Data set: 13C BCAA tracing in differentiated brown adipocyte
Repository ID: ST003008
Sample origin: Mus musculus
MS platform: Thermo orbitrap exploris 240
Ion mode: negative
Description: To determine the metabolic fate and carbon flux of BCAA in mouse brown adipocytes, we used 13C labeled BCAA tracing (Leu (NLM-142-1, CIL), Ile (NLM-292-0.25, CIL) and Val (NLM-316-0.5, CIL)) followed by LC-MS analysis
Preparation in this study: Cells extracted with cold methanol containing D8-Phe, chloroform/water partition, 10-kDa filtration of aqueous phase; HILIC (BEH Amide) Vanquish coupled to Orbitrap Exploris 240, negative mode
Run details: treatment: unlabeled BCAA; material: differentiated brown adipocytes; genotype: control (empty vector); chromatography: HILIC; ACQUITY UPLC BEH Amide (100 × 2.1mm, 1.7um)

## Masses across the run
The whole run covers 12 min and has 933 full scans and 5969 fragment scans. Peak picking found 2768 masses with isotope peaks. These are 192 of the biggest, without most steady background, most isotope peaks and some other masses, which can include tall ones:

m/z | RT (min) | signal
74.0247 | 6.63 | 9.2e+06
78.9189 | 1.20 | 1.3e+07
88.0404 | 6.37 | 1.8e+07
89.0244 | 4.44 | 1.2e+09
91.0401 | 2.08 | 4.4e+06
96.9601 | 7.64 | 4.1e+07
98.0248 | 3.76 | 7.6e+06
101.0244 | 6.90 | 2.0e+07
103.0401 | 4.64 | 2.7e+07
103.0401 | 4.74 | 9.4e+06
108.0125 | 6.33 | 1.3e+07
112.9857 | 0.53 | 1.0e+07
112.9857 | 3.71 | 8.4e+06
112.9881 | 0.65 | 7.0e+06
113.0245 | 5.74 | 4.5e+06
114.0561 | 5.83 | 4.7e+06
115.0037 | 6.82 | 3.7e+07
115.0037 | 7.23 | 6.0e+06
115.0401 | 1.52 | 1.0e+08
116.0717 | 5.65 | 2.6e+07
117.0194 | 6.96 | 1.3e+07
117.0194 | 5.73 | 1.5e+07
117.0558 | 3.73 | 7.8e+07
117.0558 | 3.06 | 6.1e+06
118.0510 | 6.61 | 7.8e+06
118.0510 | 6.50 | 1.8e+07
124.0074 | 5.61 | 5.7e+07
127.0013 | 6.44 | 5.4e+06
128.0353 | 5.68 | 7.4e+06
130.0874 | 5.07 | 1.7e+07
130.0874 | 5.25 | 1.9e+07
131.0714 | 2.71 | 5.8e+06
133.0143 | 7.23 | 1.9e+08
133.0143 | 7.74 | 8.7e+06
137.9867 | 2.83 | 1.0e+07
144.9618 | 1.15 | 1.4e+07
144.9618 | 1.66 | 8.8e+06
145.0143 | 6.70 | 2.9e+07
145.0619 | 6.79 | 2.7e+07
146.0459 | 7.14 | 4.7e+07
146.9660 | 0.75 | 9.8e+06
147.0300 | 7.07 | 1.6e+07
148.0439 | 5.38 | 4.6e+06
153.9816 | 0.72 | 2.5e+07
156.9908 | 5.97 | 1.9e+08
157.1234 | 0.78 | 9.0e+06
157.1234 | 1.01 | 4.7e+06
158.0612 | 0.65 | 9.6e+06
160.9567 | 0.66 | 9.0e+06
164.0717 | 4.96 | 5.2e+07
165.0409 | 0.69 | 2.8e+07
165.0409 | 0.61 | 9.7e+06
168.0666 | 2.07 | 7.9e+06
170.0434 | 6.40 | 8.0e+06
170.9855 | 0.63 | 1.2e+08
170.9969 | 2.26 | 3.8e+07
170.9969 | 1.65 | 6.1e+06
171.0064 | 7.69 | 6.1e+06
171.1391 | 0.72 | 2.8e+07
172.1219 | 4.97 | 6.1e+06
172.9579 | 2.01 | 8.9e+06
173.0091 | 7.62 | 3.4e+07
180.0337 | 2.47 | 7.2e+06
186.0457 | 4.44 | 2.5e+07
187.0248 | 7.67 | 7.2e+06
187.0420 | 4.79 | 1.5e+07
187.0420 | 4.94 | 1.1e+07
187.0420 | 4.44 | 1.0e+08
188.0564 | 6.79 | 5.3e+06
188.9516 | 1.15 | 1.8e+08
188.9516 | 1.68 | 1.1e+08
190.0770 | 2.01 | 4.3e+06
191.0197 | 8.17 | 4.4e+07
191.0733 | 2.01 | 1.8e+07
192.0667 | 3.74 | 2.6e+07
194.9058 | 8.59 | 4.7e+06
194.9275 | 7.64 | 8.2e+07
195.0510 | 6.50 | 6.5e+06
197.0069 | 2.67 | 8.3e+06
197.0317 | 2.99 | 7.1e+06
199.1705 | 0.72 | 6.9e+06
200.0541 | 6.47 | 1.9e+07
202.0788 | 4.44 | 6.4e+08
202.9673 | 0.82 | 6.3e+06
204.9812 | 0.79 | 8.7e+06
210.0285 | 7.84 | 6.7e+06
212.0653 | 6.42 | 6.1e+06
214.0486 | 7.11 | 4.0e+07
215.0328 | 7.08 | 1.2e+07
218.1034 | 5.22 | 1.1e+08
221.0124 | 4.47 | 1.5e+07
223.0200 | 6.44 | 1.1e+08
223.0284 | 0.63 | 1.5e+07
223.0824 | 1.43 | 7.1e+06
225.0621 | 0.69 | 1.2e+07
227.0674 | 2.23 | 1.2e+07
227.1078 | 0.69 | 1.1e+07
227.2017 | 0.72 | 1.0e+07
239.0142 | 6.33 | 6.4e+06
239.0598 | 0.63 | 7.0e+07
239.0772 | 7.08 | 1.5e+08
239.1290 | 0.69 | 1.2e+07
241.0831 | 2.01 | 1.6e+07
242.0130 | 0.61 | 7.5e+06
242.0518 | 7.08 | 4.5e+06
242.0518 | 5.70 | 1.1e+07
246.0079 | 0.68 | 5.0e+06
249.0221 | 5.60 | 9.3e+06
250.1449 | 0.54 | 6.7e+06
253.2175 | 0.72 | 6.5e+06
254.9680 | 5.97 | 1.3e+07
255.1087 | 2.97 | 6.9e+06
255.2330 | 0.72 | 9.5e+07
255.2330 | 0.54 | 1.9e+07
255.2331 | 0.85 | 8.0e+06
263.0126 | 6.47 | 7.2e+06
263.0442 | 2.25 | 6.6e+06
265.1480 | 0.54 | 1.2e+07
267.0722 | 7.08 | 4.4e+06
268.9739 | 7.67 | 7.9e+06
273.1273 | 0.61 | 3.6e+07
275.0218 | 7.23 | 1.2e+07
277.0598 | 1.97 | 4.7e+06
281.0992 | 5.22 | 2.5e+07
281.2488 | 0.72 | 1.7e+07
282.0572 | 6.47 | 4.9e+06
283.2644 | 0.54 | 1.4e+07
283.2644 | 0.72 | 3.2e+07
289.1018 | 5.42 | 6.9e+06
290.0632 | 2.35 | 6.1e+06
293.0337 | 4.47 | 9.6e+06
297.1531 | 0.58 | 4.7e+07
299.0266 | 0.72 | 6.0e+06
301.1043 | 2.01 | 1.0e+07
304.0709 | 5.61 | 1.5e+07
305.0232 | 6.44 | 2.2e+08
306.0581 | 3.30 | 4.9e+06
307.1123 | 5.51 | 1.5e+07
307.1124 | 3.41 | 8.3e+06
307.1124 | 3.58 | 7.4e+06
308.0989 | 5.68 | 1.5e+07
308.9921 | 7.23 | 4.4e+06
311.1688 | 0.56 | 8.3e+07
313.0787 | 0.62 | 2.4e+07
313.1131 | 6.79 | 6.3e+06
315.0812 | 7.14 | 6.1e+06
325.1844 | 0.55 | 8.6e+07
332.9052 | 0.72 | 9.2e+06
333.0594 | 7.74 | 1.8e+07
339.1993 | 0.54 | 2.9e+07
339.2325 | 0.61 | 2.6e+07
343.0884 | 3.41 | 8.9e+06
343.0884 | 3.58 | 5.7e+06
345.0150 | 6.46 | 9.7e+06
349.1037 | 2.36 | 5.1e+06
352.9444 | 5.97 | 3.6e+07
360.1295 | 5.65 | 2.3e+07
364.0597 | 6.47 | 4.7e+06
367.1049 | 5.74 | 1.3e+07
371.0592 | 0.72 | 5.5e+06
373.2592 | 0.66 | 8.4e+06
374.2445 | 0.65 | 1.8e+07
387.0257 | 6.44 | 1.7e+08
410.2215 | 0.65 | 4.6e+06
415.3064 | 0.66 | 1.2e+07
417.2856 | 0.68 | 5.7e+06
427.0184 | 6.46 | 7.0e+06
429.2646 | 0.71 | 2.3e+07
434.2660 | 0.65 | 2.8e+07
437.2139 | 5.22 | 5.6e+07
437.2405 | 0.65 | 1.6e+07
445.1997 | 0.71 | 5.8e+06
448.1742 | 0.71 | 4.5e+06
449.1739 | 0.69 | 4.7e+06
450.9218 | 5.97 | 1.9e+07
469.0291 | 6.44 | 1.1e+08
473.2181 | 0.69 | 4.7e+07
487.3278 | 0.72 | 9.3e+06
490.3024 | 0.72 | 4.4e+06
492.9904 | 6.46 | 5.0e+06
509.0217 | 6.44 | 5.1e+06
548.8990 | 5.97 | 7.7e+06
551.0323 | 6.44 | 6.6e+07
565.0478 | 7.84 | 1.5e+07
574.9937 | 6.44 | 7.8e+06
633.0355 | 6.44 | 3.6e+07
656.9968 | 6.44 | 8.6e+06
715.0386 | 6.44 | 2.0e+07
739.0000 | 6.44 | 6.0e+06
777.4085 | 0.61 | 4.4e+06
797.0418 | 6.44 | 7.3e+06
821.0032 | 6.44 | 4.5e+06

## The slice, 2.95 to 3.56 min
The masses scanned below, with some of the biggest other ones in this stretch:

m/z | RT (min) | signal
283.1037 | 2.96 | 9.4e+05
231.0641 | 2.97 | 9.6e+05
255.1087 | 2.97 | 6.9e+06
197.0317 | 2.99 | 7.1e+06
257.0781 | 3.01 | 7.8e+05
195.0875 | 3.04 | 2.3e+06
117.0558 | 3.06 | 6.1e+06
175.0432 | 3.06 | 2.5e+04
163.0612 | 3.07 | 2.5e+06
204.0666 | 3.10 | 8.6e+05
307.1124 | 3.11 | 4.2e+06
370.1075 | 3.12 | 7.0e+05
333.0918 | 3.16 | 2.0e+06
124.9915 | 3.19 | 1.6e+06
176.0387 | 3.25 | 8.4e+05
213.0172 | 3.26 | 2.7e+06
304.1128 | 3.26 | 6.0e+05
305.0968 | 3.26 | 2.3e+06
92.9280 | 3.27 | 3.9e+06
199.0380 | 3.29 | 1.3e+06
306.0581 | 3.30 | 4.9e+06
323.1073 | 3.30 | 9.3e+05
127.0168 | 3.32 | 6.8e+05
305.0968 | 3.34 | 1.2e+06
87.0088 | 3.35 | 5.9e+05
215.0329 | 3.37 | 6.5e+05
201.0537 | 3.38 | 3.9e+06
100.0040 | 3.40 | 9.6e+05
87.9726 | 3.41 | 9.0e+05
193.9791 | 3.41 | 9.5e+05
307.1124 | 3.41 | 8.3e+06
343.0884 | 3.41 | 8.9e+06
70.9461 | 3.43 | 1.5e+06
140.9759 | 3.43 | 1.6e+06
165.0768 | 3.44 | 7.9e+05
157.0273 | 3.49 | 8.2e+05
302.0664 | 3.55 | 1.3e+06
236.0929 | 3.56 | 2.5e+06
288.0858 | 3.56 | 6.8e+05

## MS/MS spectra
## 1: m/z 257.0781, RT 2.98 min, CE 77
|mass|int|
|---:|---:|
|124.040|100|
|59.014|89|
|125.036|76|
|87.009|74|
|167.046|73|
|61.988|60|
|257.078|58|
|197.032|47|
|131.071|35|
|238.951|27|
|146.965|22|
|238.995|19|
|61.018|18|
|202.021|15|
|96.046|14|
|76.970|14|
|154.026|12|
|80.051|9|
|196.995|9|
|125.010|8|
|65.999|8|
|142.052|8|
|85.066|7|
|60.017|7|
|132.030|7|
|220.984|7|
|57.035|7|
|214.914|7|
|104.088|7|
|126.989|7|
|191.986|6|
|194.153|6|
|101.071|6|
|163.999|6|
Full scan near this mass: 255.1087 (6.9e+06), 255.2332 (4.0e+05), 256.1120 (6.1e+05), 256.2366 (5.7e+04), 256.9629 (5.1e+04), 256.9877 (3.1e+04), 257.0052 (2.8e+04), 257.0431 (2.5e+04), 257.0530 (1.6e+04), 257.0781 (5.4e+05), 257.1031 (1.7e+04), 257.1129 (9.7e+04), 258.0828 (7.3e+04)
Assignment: Ion formula C10H13N2O6-; adduct and structure open. Confidence 1.00.
Annotated peaks:
  57.035 C3H5O-
  59.014 C2H3O2- (loss of C8H10N2O4)
  65.999 C3NO- (loss of C7H13NO5)
  80.051 C5H6N- (loss of C5H7NO6)
  85.066 C5H9O- (loss of C5H4N2O5)
  87.009 C3H3O3- (loss of C7H10N2O3)
  96.046 C5H6NO- (loss of C5H7NO5)
  124.040 C6H6NO2- (loss of C4H7NO4)
  125.036 C5H5N2O2- (loss of C5H8O4)
  131.071 C6H11O3- (loss of C4H2N2O3)
  132.030 C4H6NO4- (loss of C6H7NO2)
  142.052 C6H8NO3- (loss of C4H5NO3)
  167.046 C7H7N2O3- (loss of C3H6O3)
  257.078 precursor

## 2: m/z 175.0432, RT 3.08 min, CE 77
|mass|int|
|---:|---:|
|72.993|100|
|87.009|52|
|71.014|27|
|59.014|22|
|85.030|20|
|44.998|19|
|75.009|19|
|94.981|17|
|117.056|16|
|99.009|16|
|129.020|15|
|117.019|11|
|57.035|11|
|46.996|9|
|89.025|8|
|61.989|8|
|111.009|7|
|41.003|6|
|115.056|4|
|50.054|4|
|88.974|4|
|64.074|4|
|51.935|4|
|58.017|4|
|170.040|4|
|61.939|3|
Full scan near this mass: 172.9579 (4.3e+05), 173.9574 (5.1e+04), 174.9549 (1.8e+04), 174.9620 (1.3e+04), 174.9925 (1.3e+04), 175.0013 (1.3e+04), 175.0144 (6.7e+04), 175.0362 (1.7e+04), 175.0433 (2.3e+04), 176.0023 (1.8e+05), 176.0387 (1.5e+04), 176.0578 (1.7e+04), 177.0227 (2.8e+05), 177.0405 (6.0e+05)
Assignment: Candidate ion formulas, none certain: C7H11O3S- 0.82. Top candidate: [M-H]- of C7H12O3S. Under C7H11O3S-: fragment formulas: 117.056 C5H9O3-, 111.009 C5H3O3-, 99.009 C4H3O3-, 94.981 CH3O3S-, 89.025 C3H5O3-, 87.009 C3H3O3-, 85.030 C4H5O2-, 75.009 C2H3O3-, 72.993 C2HO3-, 71.014 C3H3O2-, 59.014 C2H3O2-, 57.035 C3H5O-, 46.996 CH3S-, 44.998 CHO2-, 41.003 C2HO-. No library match. The spectrum may be mixed.

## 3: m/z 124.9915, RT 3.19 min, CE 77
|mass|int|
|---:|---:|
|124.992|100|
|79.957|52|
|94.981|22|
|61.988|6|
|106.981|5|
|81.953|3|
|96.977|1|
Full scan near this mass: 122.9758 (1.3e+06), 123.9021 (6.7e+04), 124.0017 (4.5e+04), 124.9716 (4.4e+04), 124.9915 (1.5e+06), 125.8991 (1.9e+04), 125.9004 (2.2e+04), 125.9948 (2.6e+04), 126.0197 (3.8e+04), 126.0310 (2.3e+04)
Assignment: Ion formula C2H5O4S-; adduct and structure open. Confidence 1.00. Class: Organic sulfonic acids and derivatives.
Annotated peaks:
  94.981 CH3O3S- (loss of CH2O)
  106.981 C2H3O3S- (loss of H2O)
  124.992 precursor

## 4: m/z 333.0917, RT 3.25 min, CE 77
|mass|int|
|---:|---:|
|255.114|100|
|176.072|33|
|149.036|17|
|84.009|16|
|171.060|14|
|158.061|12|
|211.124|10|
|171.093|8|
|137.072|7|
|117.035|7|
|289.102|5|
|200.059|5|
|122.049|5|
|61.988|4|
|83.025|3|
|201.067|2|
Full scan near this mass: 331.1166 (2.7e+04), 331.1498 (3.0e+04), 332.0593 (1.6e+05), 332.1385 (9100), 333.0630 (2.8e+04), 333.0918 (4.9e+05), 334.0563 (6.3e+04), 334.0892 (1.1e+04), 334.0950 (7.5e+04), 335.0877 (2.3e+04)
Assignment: Ion formula C16H17N2O4S-; adduct and structure open. Confidence 1.00.
Annotated peaks:
  84.009 C3H2NO2-
  117.035 C8H5O-
  137.072 C7H9N2O- (loss of C9H8O3S)
  149.036 C7H5N2O2- (loss of C9H12O2S)
  158.061 C10H8NO- (loss of C6H9NO3S)
  171.060 C7H11N2OS- (loss of C9H6O3)
  171.093 C11H11N2- (loss of C5H6O4S)
  176.072 C10H10NO2- (loss of C6H7NO2S)
  211.124 C14H15N2- (loss of C2H2O4S)
  255.114 C15H15N2O2- (loss of CH2O2S)
  289.102 C15H17N2O2S- (loss of CO2)

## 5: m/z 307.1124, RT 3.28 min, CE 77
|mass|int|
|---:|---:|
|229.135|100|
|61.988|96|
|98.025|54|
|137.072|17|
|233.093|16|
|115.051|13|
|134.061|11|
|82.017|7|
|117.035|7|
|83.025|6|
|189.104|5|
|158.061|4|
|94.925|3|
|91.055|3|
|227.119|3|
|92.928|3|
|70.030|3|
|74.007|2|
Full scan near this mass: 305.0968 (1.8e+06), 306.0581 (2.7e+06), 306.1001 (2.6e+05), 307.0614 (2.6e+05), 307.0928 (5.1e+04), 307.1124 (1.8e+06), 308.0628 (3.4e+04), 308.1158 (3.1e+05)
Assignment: Ion formula C15H19N2O3S-; adduct and structure open. Confidence 0.93. Class: Carboxylic acids and derivatives.
Annotated peaks:
  83.025 C3H3N2O-
  98.025 C4H4NO2-
  115.051 C4H7N2O2- (loss of C11H12OS)
  117.035 C8H5O- (loss of C7H14N2O2S)
  134.061 C8H8NO- (loss of C7H11NO2S)
  137.072 C7H9N2O- (loss of C8H10O2S)
  158.061 C10H8NO- (loss of C5H11NO2S)
  189.104 C11H13N2O- (loss of C4H6O2S)
  229.135 C14H17N2O- (loss of CH2O2S)
  233.093 C12H13N2O3- (loss of C3H6S)

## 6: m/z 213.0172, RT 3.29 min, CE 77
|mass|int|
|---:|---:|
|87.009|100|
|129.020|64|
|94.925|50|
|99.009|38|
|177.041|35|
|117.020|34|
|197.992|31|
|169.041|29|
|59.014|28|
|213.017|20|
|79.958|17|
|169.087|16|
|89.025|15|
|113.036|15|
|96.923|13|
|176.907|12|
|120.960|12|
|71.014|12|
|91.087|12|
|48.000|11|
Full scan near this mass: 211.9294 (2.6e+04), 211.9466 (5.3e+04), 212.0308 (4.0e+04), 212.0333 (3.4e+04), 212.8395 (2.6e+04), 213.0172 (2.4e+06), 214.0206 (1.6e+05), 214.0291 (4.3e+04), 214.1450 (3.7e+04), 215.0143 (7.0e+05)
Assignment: Ion formula C6H10ClO6-; adduct and structure open. Confidence 0.99.
Annotated peaks:
  48.000 C4-•
  59.014 C2H3O2- (loss of C4H7ClO4)
  71.014 C3H3O2- (loss of C3H7ClO4)
  87.009 C3H3O3- (loss of C3H7ClO3)
  89.025 C3H5O3- (loss of C3H5ClO3)
  99.009 C4H3O3-
  117.020 C4H5O4- (loss of C2H5ClO2)
  129.020 C5H5O4-
  177.041 C6H9O6- (loss of HCl)
  213.017 precursor
Structure candidates, most likely first:
  7% 2-hydroxy-2-[(1R,2R)-1,2,3-trihydroxypropyl]propanedial, O=CC(O)(C=O)C(O)C(O)CO as [M+Cl]-
  7% Glucosone, O=CC(=O)C(O)C(O)C(O)CO as [M+Cl]-
  4% 2,3,4,5,6-pentahydroxyhexanoyl chloride, O=C(Cl)C(O)C(O)C(O)C(O)CO as [M-H]-
  4% 4-chloro-2,3,4,5,6-pentahydroxyhexanal, O=CC(O)C(O)C(O)(Cl)C(O)CO as [M-H]-
  78% none of these

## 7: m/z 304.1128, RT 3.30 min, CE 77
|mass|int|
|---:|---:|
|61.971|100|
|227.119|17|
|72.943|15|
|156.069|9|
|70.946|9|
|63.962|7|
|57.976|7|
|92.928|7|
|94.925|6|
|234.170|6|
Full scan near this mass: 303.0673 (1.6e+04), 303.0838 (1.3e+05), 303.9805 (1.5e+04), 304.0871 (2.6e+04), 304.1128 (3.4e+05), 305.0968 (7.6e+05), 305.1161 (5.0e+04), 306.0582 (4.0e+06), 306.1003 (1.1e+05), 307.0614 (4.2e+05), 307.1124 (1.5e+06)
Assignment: Ion C15H18N3O2S-, likely [M-H]- of C15H19N3O2S; structure open. Confidence 0.74.
Annotated peaks:
  57.976 CNS-
  227.119 C14H15N2O- (loss of CH3NOS)

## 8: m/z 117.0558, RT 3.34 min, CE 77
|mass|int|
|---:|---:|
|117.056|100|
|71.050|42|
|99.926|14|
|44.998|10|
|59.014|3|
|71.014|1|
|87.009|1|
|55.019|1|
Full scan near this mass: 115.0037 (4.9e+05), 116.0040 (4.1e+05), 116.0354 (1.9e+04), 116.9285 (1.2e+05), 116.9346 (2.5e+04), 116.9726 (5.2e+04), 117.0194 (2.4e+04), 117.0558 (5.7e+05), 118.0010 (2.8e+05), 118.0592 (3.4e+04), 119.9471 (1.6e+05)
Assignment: Ion formula C5H9O3-; adduct and structure open. Confidence 1.00. Class: Fatty Acyls.
Annotated peaks:
  44.998 CHO2- (loss of C4H8O)
  59.014 C2H3O2- (loss of C3H6O)
  71.050 C4H7O- (loss of CH2O2)
  117.056 precursor

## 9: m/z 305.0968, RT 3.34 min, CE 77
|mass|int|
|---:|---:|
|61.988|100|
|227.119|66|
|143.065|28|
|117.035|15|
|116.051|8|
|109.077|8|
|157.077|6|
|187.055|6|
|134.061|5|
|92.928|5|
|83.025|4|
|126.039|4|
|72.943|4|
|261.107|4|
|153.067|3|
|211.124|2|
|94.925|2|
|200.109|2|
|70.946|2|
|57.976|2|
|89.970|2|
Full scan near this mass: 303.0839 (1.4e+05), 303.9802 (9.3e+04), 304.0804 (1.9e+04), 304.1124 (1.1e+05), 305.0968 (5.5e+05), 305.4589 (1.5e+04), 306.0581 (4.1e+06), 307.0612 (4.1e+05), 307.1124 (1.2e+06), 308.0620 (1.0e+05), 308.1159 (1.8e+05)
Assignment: Ion formula C15H17N2O3S-; adduct and structure open. Confidence 0.95.
Annotated peaks:
  109.077 C6H9N2- (loss of C9H8O3S)
  116.051 C8H6N- (loss of C7H11NO3S)
  117.035 C8H5O- (loss of C7H12N2O2S)
  134.061 C8H8NO- (loss of C7H9NO2S)
  143.065 C6H11N2S- (loss of C9H6O3)
  157.077 C10H9N2- (loss of C5H8O3S)
  187.055 C7H11N2O2S- (loss of C8H6O)
  227.119 C14H15N2O- (loss of CH2O2S)

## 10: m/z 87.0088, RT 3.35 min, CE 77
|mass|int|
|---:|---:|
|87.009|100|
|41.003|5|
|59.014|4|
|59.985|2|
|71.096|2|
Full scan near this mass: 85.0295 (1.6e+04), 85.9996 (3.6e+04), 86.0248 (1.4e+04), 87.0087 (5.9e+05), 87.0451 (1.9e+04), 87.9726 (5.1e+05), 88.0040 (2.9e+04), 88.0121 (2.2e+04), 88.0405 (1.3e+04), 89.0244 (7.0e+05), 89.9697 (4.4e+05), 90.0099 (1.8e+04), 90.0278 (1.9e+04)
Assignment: Ion formula C3H3O3-; adduct and structure open. Confidence 1.00.
Annotated peaks:
  41.003 C2HO- (loss of CH2O2)
  59.014 C2H3O2- (loss of CO)
  87.009 precursor

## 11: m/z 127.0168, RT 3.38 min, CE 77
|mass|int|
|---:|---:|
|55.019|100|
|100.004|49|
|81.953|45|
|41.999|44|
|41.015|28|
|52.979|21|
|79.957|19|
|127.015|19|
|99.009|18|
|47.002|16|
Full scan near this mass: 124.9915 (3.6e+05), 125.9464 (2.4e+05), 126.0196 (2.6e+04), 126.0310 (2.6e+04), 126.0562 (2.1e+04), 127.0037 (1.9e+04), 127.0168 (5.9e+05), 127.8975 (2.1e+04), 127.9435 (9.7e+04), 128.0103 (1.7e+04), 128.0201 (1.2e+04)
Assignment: Ion formula C4H3N2O3-; adduct and structure open. Confidence 0.90.
Annotated peaks:
  41.999 CNO- (loss of C3H3NO2)
  55.019 C3H3O- (loss of CN2O2)
  100.004 C3H2NO3- (loss of HCN)
  127.015 precursor

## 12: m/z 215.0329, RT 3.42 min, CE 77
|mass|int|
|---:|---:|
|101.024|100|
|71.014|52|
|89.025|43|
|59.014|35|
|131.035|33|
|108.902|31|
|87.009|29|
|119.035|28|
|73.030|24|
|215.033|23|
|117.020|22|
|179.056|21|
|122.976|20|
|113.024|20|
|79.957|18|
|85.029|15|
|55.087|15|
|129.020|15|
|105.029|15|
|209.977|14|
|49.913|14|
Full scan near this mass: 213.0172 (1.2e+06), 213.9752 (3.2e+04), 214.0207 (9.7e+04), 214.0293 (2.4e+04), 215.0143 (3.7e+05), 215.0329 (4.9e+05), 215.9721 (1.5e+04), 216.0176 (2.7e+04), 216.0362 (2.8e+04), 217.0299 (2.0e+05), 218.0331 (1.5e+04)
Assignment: Ion formula probably C6H12ClO6-. Confidence 0.76.
Annotated peaks:
  59.014 C2H3O2- (loss of C4H9ClO4)
  71.014 C3H3O2-
  73.030 C3H5O2- (loss of C3H7ClO4)
  85.029 C4H5O2-
  87.009 C3H3O3-
  89.025 C3H5O3- (loss of C3H7ClO3)
  101.024 C4H5O3-
  113.024 C5H5O3-
  117.020 C4H5O4-
  119.035 C4H7O4- (loss of C2H5ClO2)
  129.020 C5H5O4-
  131.035 C5H7O4-
  179.056 C6H11O6- (loss of HCl)
  215.033 precursor

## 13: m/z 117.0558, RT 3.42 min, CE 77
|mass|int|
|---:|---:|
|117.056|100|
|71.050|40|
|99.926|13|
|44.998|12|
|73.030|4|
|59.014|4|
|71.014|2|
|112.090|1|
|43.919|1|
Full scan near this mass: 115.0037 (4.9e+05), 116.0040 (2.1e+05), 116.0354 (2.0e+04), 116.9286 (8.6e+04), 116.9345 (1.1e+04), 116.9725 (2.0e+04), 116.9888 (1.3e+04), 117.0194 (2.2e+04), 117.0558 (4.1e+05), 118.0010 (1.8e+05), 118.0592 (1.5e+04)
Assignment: Ion formula C5H9O3-; adduct and structure open. Confidence 1.00. Class: Fatty Acyls.
Annotated peaks:
  44.998 CHO2- (loss of C4H8O)
  59.014 C2H3O2- (loss of C3H6O)
  71.014 C3H3O2- (loss of C2H6O)
  71.050 C4H7O- (loss of CH2O2)
  73.030 C3H5O2- (loss of C2H4O)
  117.056 precursor

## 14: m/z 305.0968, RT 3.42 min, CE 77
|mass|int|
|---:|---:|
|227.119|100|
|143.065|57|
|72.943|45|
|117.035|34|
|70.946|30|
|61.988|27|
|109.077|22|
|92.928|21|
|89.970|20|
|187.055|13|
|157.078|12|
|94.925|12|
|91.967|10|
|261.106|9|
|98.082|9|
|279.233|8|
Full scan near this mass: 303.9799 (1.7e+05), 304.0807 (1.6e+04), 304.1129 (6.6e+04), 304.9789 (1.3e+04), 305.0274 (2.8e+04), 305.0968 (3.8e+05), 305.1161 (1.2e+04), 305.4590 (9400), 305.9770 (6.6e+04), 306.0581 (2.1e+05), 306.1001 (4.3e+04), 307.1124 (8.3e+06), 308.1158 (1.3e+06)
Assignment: Ion formula C15H17N2O3S-; adduct and structure open. Confidence 0.95.
Annotated peaks:
  109.077 C6H9N2- (loss of C9H8O3S)
  117.035 C8H5O- (loss of C7H12N2O2S)
  143.065 C6H11N2S- (loss of C9H6O3)
  157.078 C10H9N2- (loss of C5H8O3S)
  187.055 C7H11N2O2S- (loss of C8H6O)
  227.119 C14H15N2O- (loss of CH2O2S)

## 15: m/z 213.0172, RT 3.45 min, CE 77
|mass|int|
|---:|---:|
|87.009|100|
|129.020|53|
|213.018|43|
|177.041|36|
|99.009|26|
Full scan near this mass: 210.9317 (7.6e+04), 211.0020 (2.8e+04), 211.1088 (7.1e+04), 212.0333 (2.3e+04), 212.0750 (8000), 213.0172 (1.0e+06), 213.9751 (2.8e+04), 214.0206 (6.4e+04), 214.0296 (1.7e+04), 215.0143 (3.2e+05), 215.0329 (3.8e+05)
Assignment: Ion formula C6H10ClO6-; adduct and structure open. Confidence 0.95.
Annotated peaks:
  87.009 C3H3O3- (loss of C3H7ClO3)
  99.009 C4H3O3-
  129.020 C5H5O4-
  177.041 C6H9O6- (loss of HCl)
  213.018 precursor
Structure candidates, most likely first:
  8% 2-chloro-2,3,4,5,6-pentahydroxyhexanal, O=CC(O)(Cl)C(O)C(O)C(O)CO as [M-H]-
  5% Glucosone, O=CC(=O)C(O)C(O)C(O)CO as [M+Cl]-
  5% 4-chloro-6-(hydroxymethyl)oxane-2,3,4,5-tetrol, OCC1OC(O)C(O)C(O)(Cl)C1O as [M-H]-
  5% 5-chloro-6-(hydroxymethyl)oxane-2,3,4,5-tetrol, OCC1OC(O)C(O)C(O)C1(O)Cl as [M-H]-
  77% none of these

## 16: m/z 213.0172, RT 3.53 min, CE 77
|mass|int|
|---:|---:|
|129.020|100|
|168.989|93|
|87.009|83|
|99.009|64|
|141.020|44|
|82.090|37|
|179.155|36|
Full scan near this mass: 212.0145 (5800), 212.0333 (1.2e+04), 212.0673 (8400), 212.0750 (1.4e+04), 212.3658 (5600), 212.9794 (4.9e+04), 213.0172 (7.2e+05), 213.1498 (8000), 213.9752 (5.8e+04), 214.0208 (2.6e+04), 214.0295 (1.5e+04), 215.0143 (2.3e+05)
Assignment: Ion formula C6H10ClO6-; adduct and structure open. Confidence 0.95.
Annotated peaks:
  87.009 C3H3O3- (loss of C3H7ClO3)
  99.009 C4H3O3-
  129.020 C5H5O4-
  141.020 C6H5O4-
Structure candidates, most likely first:
  8% 2-chloro-2,3,4,5,6-pentahydroxyhexanal, O=CC(O)(Cl)C(O)C(O)C(O)CO as [M-H]-
  5% Glucosone, O=CC(=O)C(O)C(O)C(O)CO as [M+Cl]-
  5% 4-chloro-6-(hydroxymethyl)oxane-2,3,4,5-tetrol, OCC1OC(O)C(O)C(O)(Cl)C1O as [M-H]-
  5% 5-chloro-6-(hydroxymethyl)oxane-2,3,4,5-tetrol, OCC1OC(O)C(O)C(O)C1(O)Cl as [M-H]-
  77% none of these

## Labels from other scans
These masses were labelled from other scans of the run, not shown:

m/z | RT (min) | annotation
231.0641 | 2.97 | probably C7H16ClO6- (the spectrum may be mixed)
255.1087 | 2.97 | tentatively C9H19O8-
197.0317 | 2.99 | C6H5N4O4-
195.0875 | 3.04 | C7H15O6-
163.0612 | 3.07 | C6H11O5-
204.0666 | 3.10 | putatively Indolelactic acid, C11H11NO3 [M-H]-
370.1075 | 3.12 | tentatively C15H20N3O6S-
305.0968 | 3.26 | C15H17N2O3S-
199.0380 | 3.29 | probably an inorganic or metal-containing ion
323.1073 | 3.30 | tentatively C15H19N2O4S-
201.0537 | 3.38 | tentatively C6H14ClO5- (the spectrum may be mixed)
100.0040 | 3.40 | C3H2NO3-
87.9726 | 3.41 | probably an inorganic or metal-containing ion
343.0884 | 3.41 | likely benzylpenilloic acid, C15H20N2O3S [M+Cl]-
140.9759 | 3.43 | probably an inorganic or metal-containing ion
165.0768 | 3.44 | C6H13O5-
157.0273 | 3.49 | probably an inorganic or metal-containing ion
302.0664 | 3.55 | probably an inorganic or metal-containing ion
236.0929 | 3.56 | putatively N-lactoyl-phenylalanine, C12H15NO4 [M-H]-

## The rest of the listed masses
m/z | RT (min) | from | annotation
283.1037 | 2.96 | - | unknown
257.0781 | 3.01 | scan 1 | C10H13N2O6-
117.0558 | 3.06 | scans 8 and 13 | C5H9O3-
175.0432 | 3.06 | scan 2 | unknown
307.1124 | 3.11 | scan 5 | C15H19N2O3S-
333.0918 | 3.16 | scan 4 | C16H17N2O4S-
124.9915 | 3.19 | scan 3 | C2H5O4S-
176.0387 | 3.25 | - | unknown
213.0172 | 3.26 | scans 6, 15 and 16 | C6H10ClO6-
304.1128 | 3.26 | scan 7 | probably C15H19N3O2S [M-H]-
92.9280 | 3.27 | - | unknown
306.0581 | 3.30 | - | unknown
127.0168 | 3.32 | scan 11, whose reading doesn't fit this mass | unknown
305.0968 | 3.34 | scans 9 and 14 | C15H17N2O3S-
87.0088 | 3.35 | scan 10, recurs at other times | C3H3O3- (perhaps background, or a peak's tail)
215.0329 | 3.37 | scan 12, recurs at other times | tentatively C6H12ClO6- (perhaps background, or a peak's tail)
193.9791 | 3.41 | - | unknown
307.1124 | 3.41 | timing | probably [M-H]- of the molecule that gives 343.0884 (likely benzylpenilloic acid)
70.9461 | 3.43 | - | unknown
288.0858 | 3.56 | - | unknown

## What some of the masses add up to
- At 3.41 min, 2 masses probably come from one molecule, likely benzylpenilloic acid (C15H20N2O3S): 343.0884 [M+Cl]- and 307.1124 [M-H]-.